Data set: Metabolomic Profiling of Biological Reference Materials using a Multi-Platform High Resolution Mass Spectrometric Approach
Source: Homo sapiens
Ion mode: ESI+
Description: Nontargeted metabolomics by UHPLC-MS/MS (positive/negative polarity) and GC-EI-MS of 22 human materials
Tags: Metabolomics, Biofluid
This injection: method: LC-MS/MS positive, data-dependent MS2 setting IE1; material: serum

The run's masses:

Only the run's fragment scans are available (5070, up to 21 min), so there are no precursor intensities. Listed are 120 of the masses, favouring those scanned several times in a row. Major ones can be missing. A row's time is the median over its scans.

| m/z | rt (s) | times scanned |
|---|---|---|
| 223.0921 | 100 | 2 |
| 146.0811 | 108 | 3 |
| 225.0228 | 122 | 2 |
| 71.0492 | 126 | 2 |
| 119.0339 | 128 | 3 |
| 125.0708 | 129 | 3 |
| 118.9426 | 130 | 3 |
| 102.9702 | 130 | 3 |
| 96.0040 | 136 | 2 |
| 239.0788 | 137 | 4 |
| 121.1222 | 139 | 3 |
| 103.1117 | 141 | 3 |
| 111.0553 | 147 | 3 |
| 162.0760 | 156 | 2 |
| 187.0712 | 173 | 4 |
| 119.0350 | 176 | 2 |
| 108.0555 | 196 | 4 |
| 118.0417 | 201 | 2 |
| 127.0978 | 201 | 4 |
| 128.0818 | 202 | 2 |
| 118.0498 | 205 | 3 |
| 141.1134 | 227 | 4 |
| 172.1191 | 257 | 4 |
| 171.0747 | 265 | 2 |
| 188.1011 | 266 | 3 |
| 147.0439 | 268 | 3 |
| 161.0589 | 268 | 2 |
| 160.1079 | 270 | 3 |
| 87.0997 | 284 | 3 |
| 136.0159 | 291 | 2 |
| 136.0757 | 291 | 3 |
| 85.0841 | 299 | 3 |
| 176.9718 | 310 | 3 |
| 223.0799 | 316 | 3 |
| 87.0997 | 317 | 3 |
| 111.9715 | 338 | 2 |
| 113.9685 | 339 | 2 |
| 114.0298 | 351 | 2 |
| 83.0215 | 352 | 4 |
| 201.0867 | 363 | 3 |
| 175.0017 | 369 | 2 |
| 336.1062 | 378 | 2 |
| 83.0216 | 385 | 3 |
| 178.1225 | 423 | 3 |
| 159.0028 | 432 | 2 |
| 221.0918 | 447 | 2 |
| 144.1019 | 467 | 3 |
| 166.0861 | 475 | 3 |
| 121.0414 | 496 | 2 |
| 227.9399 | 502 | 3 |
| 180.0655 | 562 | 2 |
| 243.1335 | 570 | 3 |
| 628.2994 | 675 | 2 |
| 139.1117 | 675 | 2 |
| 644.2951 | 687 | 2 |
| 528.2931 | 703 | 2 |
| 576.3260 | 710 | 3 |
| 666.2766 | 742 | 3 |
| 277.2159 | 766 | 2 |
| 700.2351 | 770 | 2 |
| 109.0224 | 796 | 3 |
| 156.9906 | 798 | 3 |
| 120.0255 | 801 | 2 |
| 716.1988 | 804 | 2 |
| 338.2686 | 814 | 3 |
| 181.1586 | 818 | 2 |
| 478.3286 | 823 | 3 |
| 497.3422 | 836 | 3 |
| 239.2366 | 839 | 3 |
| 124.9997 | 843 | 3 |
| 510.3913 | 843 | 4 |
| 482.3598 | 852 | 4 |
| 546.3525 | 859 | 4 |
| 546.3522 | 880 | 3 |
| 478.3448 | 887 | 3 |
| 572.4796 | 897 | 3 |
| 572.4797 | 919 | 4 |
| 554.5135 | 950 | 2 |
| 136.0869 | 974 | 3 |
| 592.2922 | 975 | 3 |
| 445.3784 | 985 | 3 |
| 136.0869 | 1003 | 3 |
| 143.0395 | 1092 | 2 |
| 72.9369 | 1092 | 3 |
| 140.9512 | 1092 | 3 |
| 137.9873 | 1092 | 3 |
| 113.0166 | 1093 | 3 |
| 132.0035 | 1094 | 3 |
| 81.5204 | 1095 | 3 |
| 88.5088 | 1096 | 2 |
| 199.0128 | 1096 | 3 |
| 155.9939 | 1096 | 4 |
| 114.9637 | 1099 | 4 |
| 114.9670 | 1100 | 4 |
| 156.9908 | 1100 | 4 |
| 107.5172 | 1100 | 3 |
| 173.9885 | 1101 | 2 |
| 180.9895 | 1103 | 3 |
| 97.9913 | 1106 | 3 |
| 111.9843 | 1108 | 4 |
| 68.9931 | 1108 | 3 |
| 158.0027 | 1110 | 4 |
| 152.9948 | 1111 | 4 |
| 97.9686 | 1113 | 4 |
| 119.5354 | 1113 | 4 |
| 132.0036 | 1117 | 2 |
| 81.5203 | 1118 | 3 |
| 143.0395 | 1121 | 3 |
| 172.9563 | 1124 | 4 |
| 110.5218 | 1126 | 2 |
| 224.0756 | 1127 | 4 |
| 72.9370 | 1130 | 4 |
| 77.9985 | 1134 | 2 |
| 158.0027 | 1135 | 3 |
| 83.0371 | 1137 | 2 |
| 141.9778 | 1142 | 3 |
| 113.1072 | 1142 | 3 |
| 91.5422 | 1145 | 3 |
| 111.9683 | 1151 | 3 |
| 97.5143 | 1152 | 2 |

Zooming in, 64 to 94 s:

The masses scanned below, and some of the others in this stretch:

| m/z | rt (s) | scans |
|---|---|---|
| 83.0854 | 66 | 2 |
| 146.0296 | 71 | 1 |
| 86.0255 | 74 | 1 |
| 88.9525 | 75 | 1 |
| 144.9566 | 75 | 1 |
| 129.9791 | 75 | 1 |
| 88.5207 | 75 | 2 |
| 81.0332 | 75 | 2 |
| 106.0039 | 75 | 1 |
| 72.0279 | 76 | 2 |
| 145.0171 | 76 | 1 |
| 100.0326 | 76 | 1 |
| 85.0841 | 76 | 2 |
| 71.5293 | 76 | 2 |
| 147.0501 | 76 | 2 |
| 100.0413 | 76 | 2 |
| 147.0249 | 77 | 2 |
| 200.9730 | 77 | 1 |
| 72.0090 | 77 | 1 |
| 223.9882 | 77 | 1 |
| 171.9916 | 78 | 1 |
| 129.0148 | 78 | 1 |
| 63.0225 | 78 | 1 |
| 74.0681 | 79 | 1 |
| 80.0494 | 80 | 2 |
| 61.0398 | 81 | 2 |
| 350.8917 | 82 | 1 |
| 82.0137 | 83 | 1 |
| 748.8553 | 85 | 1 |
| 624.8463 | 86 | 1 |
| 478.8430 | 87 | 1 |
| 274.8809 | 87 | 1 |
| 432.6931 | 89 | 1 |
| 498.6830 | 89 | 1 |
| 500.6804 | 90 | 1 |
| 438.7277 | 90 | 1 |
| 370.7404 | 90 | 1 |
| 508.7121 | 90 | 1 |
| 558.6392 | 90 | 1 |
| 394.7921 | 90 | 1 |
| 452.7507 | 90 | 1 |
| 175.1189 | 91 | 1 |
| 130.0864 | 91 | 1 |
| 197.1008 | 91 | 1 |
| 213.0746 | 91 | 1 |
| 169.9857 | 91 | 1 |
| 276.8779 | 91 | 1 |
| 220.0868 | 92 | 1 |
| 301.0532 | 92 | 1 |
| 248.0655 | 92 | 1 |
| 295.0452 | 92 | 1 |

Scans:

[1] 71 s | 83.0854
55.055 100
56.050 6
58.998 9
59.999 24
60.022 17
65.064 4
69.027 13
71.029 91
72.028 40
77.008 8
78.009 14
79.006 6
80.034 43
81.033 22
Ion formula C6H11+; adduct and structure open. This scan alone may not settle the call. Much of the strong signal is not assigned to this ion.

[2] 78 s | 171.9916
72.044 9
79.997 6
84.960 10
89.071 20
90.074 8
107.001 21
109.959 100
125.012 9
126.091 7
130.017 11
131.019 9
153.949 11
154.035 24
Not annotated.

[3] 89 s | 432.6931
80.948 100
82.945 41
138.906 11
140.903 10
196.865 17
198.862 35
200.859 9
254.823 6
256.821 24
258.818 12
Reads as inorganic or metal-containing ion.

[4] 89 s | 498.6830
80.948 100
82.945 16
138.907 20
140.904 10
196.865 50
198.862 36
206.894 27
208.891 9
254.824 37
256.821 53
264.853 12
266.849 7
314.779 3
Reads as inorganic or metal-containing ion.

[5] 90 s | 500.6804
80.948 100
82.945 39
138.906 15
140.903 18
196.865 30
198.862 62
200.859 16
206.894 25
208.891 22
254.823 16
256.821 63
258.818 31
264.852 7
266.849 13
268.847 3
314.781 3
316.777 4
Reads as inorganic or metal-containing ion.

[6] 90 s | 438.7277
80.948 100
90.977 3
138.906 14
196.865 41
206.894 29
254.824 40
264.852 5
Reads as inorganic or metal-containing ion.

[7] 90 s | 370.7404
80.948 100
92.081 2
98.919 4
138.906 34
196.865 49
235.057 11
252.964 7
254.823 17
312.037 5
Reads as inorganic or metal-containing ion.

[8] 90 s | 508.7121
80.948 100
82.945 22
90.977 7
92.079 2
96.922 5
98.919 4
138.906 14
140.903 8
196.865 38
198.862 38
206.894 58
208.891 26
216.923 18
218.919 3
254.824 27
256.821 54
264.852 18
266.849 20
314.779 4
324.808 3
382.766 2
Reads as inorganic or metal-containing ion.

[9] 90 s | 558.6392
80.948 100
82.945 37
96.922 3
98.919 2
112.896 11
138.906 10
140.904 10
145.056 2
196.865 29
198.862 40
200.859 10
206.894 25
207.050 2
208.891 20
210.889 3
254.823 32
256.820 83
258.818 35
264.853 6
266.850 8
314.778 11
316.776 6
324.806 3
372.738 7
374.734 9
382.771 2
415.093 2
Reads as inorganic or metal-containing ion.

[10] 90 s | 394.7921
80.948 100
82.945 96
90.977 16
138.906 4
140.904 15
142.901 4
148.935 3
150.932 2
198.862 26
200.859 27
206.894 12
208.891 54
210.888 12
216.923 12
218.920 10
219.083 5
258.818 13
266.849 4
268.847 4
Reads as inorganic or metal-containing ion.

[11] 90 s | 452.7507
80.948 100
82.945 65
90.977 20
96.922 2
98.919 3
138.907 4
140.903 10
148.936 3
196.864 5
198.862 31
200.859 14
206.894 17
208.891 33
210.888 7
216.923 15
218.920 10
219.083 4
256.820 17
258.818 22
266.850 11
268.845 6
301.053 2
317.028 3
Reads as inorganic or metal-containing ion.

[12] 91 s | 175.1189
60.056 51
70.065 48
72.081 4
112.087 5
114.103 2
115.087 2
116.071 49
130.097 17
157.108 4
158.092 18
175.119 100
Arginine, C6H14N4O2, [M+H]+, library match (level 2). SMILES C(N)(CCCNC(=N)N)C(=O)O.
Fragment ions: m/z 175.119 precursor; m/z 158.092 C6H12N3O2+; m/z 157.108 C6H13N4O+; m/z 130.097 C5H12N3O+; m/z 116.071 C5H10NO2+ (*CCCC(N)C(=O)O); m/z 115.087 C5H11N2O+; m/z 114.103 C5H12N3+; m/z 112.087 C5H10N3+; m/z 72.081 C4H10N+; m/z 70.065 C4H8N+

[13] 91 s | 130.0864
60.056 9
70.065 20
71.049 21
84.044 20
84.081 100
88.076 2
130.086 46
Tentatively Pipecolic acid, O=C(O)C1CCCCN1 (C6H11NO2, [M+H]+).
Chance of each structure for C6H11NO2 [M+H]+: Pipecolic acid, O=C(O)C1CCCCN1, p=0.67; not listed, p=0.33
Fragment ions: m/z 130.086 precursor; m/z 84.081 C5H10N+; m/z 84.044 C4H6NO+; m/z 71.049 C4H7O+; m/z 70.065 C4H8N+

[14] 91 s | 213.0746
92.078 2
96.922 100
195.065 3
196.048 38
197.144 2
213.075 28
Elutes with scan 12, and the two masses fit one molecule, C6H14N4O2, as [M+H]+ there and [M+K]+ here. The ion is then C6H14KN4O2+.

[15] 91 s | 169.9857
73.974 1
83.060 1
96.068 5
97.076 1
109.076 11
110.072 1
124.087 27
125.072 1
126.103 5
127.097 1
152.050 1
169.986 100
Unassigned.

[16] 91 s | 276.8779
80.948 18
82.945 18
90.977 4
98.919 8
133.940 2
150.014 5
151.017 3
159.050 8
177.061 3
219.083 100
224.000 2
Reads as inorganic or metal-containing ion. This scan alone may not settle the call.

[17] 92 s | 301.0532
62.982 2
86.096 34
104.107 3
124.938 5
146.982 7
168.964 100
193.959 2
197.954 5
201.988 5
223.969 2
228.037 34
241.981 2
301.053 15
Reads as inorganic or metal-containing ion.

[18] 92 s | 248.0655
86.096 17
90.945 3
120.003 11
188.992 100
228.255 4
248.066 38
Ion formula C7H16NNaO5P+; adduct and structure open. Another ion of the same compound would help confirm this.
Fragment ions: m/z 248.066 precursor; m/z 188.992 C4H7NaO5P+; m/z 86.096 C5H12N+

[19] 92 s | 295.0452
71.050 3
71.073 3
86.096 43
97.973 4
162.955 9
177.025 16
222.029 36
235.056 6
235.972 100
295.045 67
Losses from the precursor: C3H9N to 235.972. Low-mass fragments fit 86.096 C5H12N+. Often a marker: 86.096 (leucine or isoleucine immonium); isomers are possible.

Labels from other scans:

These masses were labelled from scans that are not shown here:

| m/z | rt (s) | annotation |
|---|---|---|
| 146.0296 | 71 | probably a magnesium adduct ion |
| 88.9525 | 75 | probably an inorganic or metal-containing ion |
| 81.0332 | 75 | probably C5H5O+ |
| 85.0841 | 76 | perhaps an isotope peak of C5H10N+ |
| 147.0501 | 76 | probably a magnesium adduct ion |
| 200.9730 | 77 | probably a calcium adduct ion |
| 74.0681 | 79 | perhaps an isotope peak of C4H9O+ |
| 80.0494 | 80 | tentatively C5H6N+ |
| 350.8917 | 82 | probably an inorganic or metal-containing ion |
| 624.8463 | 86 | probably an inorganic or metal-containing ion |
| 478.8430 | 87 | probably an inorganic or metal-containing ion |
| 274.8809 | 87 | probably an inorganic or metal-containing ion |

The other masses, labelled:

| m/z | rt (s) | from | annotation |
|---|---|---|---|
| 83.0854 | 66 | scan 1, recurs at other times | probably C6H11+ (the spectrum may be mixed) (perhaps background, or a peak's tail) |
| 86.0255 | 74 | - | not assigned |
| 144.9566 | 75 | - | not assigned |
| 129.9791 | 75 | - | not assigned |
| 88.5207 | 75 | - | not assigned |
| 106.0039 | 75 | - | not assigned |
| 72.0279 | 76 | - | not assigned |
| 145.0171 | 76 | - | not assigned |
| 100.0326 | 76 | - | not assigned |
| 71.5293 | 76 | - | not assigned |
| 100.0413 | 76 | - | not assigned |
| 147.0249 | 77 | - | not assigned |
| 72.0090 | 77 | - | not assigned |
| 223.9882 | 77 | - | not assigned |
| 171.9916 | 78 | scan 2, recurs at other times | not assigned (perhaps background, or a peak's tail) |
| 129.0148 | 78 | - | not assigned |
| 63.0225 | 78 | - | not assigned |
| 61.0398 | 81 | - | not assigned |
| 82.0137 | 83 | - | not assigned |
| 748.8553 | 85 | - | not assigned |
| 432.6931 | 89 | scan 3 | probably an inorganic or metal-containing ion |
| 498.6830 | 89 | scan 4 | probably an inorganic or metal-containing ion |
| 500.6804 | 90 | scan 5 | probably an inorganic or metal-containing ion |
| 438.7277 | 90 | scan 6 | probably an inorganic or metal-containing ion |
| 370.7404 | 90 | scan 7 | probably an inorganic or metal-containing ion |
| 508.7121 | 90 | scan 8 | probably an inorganic or metal-containing ion |
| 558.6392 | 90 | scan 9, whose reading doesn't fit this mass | not assigned |
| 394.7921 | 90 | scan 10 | probably an inorganic or metal-containing ion |
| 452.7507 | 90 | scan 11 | probably an inorganic or metal-containing ion |
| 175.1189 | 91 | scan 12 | putatively Arginine, C6H14N4O2 [M+H]+ |
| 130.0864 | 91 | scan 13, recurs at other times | tentatively Pipecolic acid, C6H11NO2 [M+H]+ (perhaps background, or a peak's tail) |
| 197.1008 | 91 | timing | probably [M+Na]+ of the molecule that gives 175.1189 (putatively Arginine) |
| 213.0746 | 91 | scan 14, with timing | probably [M+K]+ of the molecule that gives 175.1189 (putatively Arginine) |
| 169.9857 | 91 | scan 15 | not assigned |
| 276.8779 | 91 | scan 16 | probably an inorganic or metal-containing ion |
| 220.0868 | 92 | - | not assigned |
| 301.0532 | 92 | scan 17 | probably an inorganic or metal-containing ion |
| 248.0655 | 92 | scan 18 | probably C7H16NNaO5P+ |
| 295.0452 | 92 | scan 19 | not assigned |

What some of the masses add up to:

- At 91 s, 3 masses probably come from one molecule, putatively Arginine (C6H14N4O2): 175.1189 [M+H]+, 197.1008 [M+Na]+ and 213.0746 [M+K]+.